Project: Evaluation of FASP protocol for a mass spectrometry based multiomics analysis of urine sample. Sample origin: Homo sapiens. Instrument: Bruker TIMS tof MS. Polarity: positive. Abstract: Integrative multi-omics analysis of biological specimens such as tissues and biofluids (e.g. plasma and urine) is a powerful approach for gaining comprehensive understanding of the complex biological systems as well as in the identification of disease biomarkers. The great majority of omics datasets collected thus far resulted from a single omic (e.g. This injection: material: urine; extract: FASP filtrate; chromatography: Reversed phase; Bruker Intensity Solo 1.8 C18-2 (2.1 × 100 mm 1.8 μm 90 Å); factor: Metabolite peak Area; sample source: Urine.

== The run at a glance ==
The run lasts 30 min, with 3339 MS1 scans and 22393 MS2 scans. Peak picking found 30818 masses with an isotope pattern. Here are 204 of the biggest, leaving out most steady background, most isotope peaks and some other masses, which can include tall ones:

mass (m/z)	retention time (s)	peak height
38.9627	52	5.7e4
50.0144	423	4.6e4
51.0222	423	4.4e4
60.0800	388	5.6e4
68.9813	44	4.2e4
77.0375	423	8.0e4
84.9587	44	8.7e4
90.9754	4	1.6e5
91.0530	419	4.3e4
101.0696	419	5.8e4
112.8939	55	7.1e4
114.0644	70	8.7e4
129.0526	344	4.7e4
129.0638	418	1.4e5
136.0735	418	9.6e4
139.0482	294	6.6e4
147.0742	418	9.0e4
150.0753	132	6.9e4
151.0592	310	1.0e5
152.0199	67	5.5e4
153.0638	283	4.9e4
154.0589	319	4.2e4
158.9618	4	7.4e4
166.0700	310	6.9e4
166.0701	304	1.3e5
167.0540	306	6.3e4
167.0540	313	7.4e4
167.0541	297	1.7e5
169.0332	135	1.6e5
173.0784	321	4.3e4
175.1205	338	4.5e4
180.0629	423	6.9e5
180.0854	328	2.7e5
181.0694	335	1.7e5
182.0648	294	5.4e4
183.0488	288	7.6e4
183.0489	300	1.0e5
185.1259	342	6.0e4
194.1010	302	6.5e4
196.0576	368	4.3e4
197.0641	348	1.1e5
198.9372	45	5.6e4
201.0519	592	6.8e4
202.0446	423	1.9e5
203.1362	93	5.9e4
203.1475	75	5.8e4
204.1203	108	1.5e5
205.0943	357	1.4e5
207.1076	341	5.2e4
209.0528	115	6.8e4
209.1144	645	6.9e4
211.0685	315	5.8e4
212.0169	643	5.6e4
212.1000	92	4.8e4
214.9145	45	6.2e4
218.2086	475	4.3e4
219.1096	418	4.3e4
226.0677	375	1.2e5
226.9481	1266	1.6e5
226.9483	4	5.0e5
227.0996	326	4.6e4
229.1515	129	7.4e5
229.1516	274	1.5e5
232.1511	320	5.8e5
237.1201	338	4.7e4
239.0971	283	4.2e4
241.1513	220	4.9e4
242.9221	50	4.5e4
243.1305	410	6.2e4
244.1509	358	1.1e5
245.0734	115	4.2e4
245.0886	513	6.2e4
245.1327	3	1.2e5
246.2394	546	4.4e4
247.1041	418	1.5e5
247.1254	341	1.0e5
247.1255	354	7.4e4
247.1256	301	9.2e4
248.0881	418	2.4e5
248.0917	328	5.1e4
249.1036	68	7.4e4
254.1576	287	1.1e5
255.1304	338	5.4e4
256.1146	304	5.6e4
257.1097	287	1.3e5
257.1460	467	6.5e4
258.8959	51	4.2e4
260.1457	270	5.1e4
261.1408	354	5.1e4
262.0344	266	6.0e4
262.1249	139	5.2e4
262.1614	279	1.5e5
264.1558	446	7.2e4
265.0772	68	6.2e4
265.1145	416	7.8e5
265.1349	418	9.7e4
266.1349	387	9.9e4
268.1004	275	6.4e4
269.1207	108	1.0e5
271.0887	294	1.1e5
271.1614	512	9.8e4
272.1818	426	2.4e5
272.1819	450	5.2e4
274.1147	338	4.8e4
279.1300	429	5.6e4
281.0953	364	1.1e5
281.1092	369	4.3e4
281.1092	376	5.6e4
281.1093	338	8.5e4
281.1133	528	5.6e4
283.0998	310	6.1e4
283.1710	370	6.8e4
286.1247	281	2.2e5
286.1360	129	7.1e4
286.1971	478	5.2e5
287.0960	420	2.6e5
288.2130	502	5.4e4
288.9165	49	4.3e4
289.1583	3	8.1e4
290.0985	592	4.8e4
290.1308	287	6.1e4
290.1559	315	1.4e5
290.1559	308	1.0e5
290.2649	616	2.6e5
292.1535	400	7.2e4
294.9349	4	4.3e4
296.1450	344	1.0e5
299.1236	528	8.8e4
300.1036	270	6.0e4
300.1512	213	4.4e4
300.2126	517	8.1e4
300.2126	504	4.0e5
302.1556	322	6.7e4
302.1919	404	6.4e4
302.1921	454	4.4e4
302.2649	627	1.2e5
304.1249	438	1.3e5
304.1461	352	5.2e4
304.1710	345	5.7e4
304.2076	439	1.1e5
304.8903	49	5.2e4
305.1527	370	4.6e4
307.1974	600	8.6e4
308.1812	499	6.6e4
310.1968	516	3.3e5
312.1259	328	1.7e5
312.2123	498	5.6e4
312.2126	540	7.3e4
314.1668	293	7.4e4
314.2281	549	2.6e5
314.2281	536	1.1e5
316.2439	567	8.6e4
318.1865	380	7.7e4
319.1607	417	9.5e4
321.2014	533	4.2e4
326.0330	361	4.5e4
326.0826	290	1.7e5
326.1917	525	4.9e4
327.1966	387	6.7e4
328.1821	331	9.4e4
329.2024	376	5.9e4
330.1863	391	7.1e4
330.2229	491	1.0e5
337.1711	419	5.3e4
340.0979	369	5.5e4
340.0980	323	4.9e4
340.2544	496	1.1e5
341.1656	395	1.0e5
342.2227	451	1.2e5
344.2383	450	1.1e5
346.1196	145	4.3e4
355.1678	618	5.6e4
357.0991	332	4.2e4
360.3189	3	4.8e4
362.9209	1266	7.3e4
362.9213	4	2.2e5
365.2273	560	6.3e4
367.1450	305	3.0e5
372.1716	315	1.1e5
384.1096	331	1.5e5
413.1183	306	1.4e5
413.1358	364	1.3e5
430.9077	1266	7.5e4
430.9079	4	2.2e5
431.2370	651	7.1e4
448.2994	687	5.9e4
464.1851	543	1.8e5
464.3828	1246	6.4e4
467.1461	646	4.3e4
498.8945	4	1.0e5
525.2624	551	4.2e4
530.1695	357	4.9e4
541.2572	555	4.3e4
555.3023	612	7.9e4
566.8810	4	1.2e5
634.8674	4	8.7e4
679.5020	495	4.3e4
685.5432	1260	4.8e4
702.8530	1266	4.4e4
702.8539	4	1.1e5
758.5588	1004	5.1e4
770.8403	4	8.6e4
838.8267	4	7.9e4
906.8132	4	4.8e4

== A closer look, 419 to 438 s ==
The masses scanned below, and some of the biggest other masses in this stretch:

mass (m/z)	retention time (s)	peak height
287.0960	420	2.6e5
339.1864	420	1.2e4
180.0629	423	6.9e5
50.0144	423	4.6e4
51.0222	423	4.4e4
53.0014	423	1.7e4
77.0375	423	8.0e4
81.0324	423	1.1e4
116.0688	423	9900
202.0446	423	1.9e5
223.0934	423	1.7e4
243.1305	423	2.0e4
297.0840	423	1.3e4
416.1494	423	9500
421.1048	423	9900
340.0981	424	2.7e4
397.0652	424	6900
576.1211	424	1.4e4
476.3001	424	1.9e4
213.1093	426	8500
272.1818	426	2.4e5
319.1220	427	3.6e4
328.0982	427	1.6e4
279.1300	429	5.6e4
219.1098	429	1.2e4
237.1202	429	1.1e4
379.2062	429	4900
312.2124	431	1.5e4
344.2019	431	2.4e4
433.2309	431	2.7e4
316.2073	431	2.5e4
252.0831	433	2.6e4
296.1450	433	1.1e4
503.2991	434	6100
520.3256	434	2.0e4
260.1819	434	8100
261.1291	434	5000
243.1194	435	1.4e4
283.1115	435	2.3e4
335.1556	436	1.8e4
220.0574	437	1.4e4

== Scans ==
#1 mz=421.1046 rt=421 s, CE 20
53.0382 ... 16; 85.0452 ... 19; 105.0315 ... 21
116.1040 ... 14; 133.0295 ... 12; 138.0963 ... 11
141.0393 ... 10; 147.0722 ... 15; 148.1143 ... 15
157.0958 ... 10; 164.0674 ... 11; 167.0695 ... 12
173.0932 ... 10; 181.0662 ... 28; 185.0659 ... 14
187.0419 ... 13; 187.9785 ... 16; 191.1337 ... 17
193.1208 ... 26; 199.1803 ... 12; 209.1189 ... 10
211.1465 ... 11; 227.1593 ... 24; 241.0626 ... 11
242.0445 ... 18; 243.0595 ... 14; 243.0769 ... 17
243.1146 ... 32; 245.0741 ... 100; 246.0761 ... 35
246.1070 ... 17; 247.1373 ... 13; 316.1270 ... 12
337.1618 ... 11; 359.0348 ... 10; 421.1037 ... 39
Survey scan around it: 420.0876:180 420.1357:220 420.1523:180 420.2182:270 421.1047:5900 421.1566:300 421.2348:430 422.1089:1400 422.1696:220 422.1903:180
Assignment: Ion formula C18H22NaO10+; adduct and structure open. Another ion of the same compound would help confirm this.

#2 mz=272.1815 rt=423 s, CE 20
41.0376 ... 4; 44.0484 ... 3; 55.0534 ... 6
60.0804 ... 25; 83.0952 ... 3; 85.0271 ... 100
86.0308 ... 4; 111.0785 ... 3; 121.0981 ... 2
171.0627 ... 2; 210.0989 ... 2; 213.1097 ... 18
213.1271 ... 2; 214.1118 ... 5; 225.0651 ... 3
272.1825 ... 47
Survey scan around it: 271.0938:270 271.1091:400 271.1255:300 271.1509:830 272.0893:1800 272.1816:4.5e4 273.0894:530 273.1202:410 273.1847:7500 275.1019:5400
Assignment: Ion formula C14H26NO4+; adduct and structure open. Confidence 1.00. Likely class: Fatty Acyls.
Peak assignments: 272.1825 C14H26NO4+ precursor | 213.1097 C11H17O4+ (C3H9N lost) | 85.0271 C4H5O2+ (C10H21NO2 lost) | 60.0804 C3H10N+ | 55.0534 C4H7+ | 41.0376 C3H5+

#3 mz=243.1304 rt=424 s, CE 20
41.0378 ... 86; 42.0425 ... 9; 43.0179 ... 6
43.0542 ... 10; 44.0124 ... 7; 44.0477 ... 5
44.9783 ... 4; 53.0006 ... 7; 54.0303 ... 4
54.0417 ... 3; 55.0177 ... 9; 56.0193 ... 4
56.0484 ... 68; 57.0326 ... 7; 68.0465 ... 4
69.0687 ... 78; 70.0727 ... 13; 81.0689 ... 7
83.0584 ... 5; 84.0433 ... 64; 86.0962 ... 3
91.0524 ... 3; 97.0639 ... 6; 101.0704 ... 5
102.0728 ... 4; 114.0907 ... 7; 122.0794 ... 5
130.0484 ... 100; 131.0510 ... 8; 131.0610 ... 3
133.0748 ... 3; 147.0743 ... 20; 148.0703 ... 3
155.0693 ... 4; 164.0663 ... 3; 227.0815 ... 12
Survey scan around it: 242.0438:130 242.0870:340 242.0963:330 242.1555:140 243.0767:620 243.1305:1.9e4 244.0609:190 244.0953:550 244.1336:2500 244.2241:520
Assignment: Likely formula C11H18N2O4 ([M+H]+, ion C11H19N2O4+). Confidence 0.97. Likely class: Carboxylic acids and derivatives.
Peak assignments: 147.0743 C5H11N2O3+ (C6H8O lost) | 130.0484 C5H8NO3+ (C6H11NO lost) | 122.0794 C4H12NO3+ (C7H7NO lost) | 114.0907 C6H12NO+ (C5H7NO3 lost) | 101.0704 C4H9N2O+ (C7H10O3 lost) | 97.0639 C6H9O+ (C5H10N2O3 lost) | 84.0433 C4H6NO+ (C7H13NO3 lost) | 83.0584 C4H7N2+ (C7H12O4 lost) | 81.0689 C6H9+ (C5H10N2O4 lost) | 69.0687 C5H9+ (C6H10N2O4 lost) | 57.0326 C3H5O+ (C8H14N2O3 lost) | 56.0484 C3H6N+ (C8H13NO4 lost) | 55.0177 C3H3O+ (C8H16N2O3 lost) | 53.0006 C3HO+ (C8H18N2O3 lost) | 44.0477 C2H6N+ (C9H13NO4 lost) | 44.0124 CH2NO+ (C10H17NO3 lost) | 43.0542 C3H7+ | 43.0179 C2H3O+ | 41.0378 C3H5+

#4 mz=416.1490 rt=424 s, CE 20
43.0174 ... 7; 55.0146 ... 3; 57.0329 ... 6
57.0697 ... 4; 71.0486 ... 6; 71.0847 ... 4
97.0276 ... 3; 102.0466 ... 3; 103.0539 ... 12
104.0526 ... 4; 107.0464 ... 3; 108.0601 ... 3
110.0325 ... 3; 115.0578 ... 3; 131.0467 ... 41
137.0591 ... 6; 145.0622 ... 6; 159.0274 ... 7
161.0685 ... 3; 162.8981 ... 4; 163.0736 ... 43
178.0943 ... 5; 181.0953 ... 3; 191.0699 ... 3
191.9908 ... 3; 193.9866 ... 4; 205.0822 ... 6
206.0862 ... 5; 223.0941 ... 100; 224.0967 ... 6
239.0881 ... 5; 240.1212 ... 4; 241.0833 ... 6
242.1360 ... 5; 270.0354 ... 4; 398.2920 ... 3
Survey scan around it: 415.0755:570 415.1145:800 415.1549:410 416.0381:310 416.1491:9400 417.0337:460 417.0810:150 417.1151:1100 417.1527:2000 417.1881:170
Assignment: Likely formula C18H22O10 ([M+NH4]+, ion C18H26NO10+). Confidence 0.90. Likely class: Organooxygen compounds.
Ranked candidates for C18H22O10 [M+NH4]+: COc1cc(CC2CCC(=O)O2)ccc1OC1OC(C(=O)O)C(O)C(O)C1O: 24% | COc1ccc(CC2CCC(=O)O2)cc1OC1OC(C(=O)O)C(O)C(O)C1O: 7% | none of these: 69%
Peak assignments: 242.1360 C12H20NO4+ (C6H6O6 lost) | 241.0833 C15H13O3+ | 240.1212 C12H18NO4+ (C6H8O6 lost) | 239.0881 C12H15O5+ (C6H11NO5 lost) | 223.0941 C12H15O4+ (C6H11NO6 lost) | 163.0736 C10H11O2+ | 159.0274 C6H7O5+ | 145.0622 C10H9O+ | 137.0591 C8H9O2+ | 131.0467 C9H7O+ | 103.0539 C8H7+ | 71.0486 C4H7O+ | 57.0329 C3H5O+ | 43.0174 C2H3O+

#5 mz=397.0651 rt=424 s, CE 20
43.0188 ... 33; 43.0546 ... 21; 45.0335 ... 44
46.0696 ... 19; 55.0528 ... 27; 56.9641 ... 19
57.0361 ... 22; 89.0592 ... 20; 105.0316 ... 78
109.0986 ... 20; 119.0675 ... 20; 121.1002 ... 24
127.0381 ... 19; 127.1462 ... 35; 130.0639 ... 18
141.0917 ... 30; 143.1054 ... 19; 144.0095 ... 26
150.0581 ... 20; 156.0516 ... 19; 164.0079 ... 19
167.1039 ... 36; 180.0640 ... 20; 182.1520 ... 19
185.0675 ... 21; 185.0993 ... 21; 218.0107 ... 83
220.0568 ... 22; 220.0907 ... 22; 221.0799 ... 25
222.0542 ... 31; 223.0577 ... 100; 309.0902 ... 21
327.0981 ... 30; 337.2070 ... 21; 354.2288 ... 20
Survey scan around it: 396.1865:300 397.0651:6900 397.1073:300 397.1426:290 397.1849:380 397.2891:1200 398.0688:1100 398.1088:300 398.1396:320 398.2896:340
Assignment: Fragments with one fitting formula: 127.1462 C9H19+, 89.0592 C4H9O2+, 55.0528 C4H7+, 45.0335 C2H5O+, 43.0546 C3H7+, 43.0188 C2H3O+. Often a marker: 89.0592 (polyethylene glycol unit); isomers are possible. No confident formula. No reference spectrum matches.

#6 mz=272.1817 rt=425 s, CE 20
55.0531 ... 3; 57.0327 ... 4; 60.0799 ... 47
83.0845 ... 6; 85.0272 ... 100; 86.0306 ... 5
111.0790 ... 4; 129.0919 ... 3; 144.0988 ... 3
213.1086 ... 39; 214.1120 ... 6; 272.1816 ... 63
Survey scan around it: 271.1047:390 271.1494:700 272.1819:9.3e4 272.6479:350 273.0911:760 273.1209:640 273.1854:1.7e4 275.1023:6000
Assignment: Ion formula C14H26NO4+; adduct and structure open. Confidence 1.00. Likely class: Fatty Acyls.
Peak assignments: 272.1816 C14H26NO4+ precursor | 213.1086 C11H17O4+ (C3H9N lost) | 85.0272 C4H5O2+ (C10H21NO2 lost) | 83.0845 C6H11+ (C8H15NO4 lost) | 60.0799 C3H10N+

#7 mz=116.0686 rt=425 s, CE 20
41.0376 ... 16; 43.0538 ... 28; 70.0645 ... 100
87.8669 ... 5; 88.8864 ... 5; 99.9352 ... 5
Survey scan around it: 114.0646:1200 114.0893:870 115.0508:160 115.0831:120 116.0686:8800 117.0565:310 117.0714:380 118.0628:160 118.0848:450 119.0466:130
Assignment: [M+H]+ of C5H9NO2; a weak lead is Proline, O=C(O)C1CCCN1 or something close to it. Confidence 0.59. Likely class: Carboxylic acids and derivatives.
Ranked candidates for C5H9NO2 [M+H]+: Proline, O=C(O)C1CCCN1: 40% | none of these: 60%
Peak assignments: 70.0645 C4H8N+ (CH2O2 lost) | 43.0538 C3H7+ (C2H3NO2 lost) | 41.0376 C3H5+ (C2H5NO2 lost)

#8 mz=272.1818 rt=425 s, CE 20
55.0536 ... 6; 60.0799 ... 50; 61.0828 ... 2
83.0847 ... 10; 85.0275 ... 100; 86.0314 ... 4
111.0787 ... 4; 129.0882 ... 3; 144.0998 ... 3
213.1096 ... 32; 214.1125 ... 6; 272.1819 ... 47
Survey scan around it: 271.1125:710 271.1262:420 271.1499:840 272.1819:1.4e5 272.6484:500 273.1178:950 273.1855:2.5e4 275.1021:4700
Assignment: Ion formula C14H26NO4+; adduct and structure open. Confidence 1.00. Likely class: Fatty Acyls.
Peak assignments: 272.1819 C14H26NO4+ precursor | 213.1096 C11H17O4+ (C3H9N lost) | 111.0787 C7H11O+ (C7H15NO3 lost) | 85.0275 C4H5O2+ (C10H21NO2 lost) | 83.0847 C6H11+ (C8H15NO4 lost) | 60.0799 C3H10N+ | 55.0536 C4H7+

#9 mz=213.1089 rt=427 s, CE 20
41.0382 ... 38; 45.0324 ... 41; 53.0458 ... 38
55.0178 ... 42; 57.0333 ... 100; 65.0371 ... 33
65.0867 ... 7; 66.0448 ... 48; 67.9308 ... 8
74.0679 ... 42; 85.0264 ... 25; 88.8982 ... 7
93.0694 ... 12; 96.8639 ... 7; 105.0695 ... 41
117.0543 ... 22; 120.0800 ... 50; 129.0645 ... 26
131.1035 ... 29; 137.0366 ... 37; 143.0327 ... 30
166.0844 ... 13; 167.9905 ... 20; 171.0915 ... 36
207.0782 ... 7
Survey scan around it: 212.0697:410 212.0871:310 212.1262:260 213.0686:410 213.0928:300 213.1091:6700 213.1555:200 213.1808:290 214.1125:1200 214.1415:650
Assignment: Comes out with scan 2, whose fragments include this mass, so it may be a piece formed before the scan. Without that clue: Fragments with one fitting formula: 57.0333 C3H5O+, 45.0324 C2H5O+, 41.0382 C3H5+. No confident formula. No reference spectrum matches.

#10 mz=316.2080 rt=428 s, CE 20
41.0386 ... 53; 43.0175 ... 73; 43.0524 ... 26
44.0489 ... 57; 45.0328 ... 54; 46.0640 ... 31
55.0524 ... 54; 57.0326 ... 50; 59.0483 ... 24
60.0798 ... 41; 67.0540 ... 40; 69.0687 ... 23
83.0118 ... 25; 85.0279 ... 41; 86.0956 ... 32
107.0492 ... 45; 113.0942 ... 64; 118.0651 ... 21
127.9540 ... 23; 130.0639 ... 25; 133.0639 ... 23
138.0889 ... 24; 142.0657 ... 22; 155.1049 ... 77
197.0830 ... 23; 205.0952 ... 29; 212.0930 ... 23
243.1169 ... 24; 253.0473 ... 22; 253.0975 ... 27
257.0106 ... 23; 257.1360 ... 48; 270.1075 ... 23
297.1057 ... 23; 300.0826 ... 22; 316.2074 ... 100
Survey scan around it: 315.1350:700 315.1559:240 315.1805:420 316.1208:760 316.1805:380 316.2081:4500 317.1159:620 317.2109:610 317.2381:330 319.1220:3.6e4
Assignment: Level 3: CAR 9:1;O | C16H29NO5 | [M+H]+.
Peak assignments: 316.2074 C16H30NO5+ precursor | 257.1360 C13H21O5+ (C3H9N lost) | 155.1049 C9H15O2+ (C7H15NO3 lost) | 142.0657 C10H8N+ | 138.0889 C8H12NO+ (C8H18O4 lost) | 133.0639 C9H9O+ | 130.0639 C9H8N+ | 118.0651 C8H8N+ | 113.0942 C7H13O+ | 107.0492 C7H7O+ | 86.0956 C5H12N+ | 85.0279 C4H5O2+ | 83.0118 C4H3O2+ | 69.0687 C5H9+ | 67.0540 C5H7+ | 60.0798 C3H10N+ | 59.0483 C3H7O+ | 57.0326 C3H5O+ | 55.0524 C4H7+ | 46.0640 C2H8N+ | 45.0328 C2H5O+ | 44.0489 C2H6N+ | 43.0524 C3H7+ | 43.0175 C2H3O+ | 41.0386 C3H5+

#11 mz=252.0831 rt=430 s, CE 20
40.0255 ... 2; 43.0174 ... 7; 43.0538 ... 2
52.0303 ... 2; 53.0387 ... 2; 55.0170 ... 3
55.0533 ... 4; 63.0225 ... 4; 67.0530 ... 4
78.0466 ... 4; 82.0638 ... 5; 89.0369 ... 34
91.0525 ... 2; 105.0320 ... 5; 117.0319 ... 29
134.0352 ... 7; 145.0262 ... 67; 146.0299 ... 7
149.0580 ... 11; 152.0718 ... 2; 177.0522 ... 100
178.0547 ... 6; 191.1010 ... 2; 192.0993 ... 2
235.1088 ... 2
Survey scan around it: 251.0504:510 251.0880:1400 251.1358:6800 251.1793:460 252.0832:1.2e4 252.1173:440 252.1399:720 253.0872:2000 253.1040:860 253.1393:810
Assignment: Ion formula C12H14NO5+; adduct and structure open. Confidence 0.99.
Peak assignments: 177.0522 C10H9O3+ (C2H5NO2 lost) | 149.0580 C9H9O2+ (C3H5NO3 lost) | 145.0262 C9H5O2+ (C3H9NO3 lost) | 117.0319 C8H5O+ (C4H9NO4 lost) | 105.0320 C7H5O+ (C5H9NO4 lost) | 89.0369 C7H5+ (C5H9NO5 lost) | 82.0638 C5H8N+ (C7H6O5 lost) | 43.0174 C2H3O+

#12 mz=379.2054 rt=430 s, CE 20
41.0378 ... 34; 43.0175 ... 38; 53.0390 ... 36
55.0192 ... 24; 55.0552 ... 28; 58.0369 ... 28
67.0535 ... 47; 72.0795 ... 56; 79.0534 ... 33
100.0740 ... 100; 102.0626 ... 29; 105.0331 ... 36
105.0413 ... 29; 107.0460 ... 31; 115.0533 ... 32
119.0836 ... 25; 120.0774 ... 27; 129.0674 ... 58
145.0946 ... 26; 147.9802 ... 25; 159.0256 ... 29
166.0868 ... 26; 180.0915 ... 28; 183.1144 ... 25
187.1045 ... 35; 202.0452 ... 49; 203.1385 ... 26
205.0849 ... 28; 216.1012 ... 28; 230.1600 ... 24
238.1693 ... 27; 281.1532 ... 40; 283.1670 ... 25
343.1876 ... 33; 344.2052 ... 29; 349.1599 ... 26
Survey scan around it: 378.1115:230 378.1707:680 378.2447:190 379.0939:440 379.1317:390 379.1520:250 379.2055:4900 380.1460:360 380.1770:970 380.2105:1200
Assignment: Mass differences fit 2 H2O to 343.1876. Fragments with one fitting formula: 145.0946 C6H13N2O2+, 72.0795 C4H10N+, 55.0552 C4H7+, 55.0192 C3H3O+, 53.0390 C4H5+, 43.0175 C2H3O+, 41.0378 C3H5+. Ranked ion formulas (unconfirmed): C16H31N2O8+ 0.19. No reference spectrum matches.

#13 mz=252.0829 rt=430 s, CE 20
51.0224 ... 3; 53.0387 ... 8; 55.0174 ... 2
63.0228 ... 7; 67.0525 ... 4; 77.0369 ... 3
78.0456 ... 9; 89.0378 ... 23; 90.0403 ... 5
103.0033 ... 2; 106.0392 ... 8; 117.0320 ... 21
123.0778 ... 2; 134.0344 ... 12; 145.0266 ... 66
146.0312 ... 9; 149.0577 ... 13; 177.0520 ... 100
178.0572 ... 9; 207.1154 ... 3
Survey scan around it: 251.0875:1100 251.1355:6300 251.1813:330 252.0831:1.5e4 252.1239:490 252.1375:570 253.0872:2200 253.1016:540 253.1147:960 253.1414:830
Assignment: Ion formula C12H14NO5+; adduct and structure open. Confidence 0.99.
Peak assignments: 177.0520 C10H9O3+ (C2H5NO2 lost) | 149.0577 C9H9O2+ (C3H5NO3 lost) | 145.0266 C9H5O2+ (C3H9NO3 lost) | 117.0320 C8H5O+ (C4H9NO4 lost) | 89.0378 C7H5+ (C5H9NO5 lost) | 67.0525 C5H7+ (C7H7NO5 lost) | 63.0228 C5H3+ (C7H11NO5 lost) | 53.0387 C4H5+ (C8H9NO5 lost)

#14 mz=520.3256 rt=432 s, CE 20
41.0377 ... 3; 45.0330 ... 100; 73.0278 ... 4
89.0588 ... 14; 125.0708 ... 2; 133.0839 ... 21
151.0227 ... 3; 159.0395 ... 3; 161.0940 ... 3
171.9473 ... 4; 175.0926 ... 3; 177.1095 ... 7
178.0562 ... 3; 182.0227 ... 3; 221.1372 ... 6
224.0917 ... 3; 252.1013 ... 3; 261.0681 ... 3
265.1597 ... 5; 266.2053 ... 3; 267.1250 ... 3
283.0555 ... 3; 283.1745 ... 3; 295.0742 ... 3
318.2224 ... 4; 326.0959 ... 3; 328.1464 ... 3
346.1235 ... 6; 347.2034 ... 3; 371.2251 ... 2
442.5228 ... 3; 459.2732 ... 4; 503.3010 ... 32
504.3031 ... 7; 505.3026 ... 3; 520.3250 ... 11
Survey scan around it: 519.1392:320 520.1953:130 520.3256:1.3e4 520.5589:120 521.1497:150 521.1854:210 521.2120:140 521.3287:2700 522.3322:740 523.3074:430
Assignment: [M+NH4]+ of C22H46O12, probably undecaethylene glycol, OCCOCCOCCOCCOCCOCCOCCOCCOCCOCCOCCO. Confidence 0.83.
Ranked candidates for C22H46O12 [M+NH4]+: undecaethylene glycol, OCCOCCOCCOCCOCCOCCOCCOCCOCCOCCOCCO: 83% | none of these: 17%
Peak assignments: 520.3250 C22H50NO12+ precursor | 503.3010 C22H47O12+ (NH3 lost) | 459.2732 C20H43O11+ from *OCCOCCOCCOCCOCCOCCOCCOCCOCCOCCO | 265.1597 C19H21O+ | 221.1372 C10H21O5+ from *CCOCCOCCOCCOCCO | 177.1095 C8H17O4+ from *CCOCCOCCOCCO | 133.0839 C6H13O3+ from *CCOCCOCCO | 89.0588 C4H9O2+ from *CCOCCO | 45.0330 C2H5O+

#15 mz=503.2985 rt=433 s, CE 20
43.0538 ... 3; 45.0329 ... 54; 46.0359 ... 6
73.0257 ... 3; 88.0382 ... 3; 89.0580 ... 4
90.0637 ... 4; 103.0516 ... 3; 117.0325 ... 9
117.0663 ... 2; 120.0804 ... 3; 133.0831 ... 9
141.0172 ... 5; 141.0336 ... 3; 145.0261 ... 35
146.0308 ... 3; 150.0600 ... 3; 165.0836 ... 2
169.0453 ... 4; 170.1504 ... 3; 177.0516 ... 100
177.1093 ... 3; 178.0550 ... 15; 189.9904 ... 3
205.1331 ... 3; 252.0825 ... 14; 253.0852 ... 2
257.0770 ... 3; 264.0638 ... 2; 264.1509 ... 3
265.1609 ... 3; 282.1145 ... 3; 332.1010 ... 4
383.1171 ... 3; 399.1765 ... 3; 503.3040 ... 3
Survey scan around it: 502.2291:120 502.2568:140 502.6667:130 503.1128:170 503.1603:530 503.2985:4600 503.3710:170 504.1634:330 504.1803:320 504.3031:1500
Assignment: Appears at about the same time as scan 14, and together they fit one molecule, C22H46O12, as [M+NH4]+ there and [M+H]+ here. That would make the ion C22H47O12+.
Peak assignments: 503.3040 C22H47O12+ precursor | 177.0516 C10H9O3+ | 145.0261 C9H5O2+ | 141.0172 C6H5O4+ | 117.0325 C8H5O+ | 45.0329 C2H5O+

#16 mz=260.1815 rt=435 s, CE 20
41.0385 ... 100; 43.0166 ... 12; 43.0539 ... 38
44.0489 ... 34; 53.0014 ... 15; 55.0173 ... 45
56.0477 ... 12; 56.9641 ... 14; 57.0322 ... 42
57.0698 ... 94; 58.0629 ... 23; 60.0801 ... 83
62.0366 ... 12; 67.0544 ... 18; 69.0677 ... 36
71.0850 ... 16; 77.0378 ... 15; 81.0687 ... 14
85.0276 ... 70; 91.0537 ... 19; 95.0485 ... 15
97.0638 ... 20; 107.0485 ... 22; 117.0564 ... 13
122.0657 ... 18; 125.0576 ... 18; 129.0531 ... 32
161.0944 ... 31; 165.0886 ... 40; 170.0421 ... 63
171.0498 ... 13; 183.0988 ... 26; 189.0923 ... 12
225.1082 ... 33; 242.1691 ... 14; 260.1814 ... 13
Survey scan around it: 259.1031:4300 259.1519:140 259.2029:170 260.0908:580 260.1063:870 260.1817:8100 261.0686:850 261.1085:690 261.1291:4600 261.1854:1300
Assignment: Ion formula C13H26NO4+; adduct and structure open. This scan alone may not settle the call. Confidence 0.94.
Peak assignments: 260.1814 C13H26NO4+ precursor | 183.0988 C10H15O3+ | 165.0886 C10H13O2+ | 161.0944 C11H13O+ | 129.0531 C6H9O3+ (C7H17NO lost) | 125.0576 C7H9O2+ | 107.0485 C7H7O+ | 97.0638 C6H9O+ (C7H17NO3 lost) | 95.0485 C6H7O+ | 91.0537 C7H7+ | 85.0276 C4H5O2+ (C9H21NO2 lost) | 81.0687 C6H9+ (C7H17NO4 lost) | 77.0378 C6H5+ | 71.0850 C5H11+ (C8H15NO4 lost) | 69.0677 C5H9+ (C8H17NO4 lost) | 67.0544 C5H7+ (C8H19NO4 lost) | 60.0801 C3H10N+ | 58.0629 C3H8N+ | 57.0698 C4H9+ | 57.0322 C3H5O+ | 56.0477 C3H6N+ | 55.0173 C3H3O+ | 53.0014 C3HO+ | 44.0489 C2H6N+ | 43.0539 C3H7+ | 43.0166 C2H3O+ | 41.0385 C3H5+

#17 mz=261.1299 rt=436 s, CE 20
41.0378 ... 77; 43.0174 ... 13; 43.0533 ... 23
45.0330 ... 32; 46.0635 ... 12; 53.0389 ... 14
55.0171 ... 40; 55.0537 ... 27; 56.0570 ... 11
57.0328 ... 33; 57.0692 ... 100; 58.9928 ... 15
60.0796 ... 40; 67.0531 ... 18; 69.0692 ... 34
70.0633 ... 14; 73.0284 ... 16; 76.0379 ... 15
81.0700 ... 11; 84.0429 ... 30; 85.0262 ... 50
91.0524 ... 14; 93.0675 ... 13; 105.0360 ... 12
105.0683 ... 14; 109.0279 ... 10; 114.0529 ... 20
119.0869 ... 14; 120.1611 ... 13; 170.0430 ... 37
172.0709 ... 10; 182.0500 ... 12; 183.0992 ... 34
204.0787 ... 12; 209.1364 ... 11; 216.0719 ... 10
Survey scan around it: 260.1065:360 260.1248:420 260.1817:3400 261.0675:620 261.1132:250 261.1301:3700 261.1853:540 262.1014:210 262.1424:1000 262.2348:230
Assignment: Mass differences fit C2H7N to 216.0719. Fragments with one fitting formula: 81.0700 C6H9+, 76.0379 C2H6NO2+, 70.0633 C4H8N+, 69.0692 C5H9+, 60.0796 C3H10N+, 57.0692 C4H9+, 57.0328 C3H5O+, 55.0537 C4H7+, 55.0171 C3H3O+, 53.0389 C4H5+, 46.0635 C2H8N+, 45.0330 C2H5O+, 43.0533 C3H7+, 43.0174 C2H3O+, 41.0378 C3H5+. No confident formula. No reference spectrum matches.

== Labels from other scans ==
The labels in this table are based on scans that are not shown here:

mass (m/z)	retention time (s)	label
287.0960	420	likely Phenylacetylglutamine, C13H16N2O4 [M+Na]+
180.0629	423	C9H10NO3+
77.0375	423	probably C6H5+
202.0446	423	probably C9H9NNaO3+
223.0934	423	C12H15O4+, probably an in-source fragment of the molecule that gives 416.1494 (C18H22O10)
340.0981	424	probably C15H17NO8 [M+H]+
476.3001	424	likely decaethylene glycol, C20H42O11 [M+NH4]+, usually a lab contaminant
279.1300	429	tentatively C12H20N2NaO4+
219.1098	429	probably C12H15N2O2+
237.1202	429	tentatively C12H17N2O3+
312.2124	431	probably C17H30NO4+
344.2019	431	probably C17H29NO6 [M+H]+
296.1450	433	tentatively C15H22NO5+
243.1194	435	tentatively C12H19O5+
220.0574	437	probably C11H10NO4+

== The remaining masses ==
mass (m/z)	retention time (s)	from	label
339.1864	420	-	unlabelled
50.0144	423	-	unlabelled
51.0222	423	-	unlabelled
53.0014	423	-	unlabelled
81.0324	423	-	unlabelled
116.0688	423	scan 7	tentatively Proline or an isomer, C5H9NO2 [M+H]+
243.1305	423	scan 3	probably C11H18N2O4 [M+H]+
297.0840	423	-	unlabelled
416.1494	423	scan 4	probably C18H22O10 [M+NH4]+
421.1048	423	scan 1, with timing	probably [M+Na]+ of the molecule that gives 416.1494 (C18H22O10)
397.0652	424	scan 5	unlabelled
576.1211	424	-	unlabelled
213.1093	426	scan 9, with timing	probably an in-source fragment of the molecule that gives 272.1818 (C14H26NO4+)
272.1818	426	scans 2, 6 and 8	C14H26NO4+
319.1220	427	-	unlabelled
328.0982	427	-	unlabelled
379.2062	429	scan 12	unlabelled
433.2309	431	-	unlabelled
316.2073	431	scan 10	CAR 9:1;O, C16H29NO5 [M+H]+
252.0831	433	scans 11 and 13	C12H14NO5+
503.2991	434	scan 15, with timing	probably [M+H]+ of the molecule that gives 520.3256 (likely undecaethylene glycol), usually a lab contaminant
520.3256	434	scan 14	likely undecaethylene glycol, C22H46O12 [M+NH4]+, usually a lab contaminant
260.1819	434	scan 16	probably C13H26NO4+
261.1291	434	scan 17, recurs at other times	unlabelled (perhaps background, or a peak's tail)
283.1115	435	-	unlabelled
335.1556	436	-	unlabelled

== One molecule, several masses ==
- At 423 s, 3 masses probably come from one molecule, C18H22O10: 416.1494 [M+NH4]+, 421.1048 [M+Na]+ and 223.0934 fragment.
- At 434 s, 2 masses probably come from one molecule, likely undecaethylene glycol (C22H46O12), usually a lab contaminant: 520.3256 [M+NH4]+ and 503.2991 [M+H]+.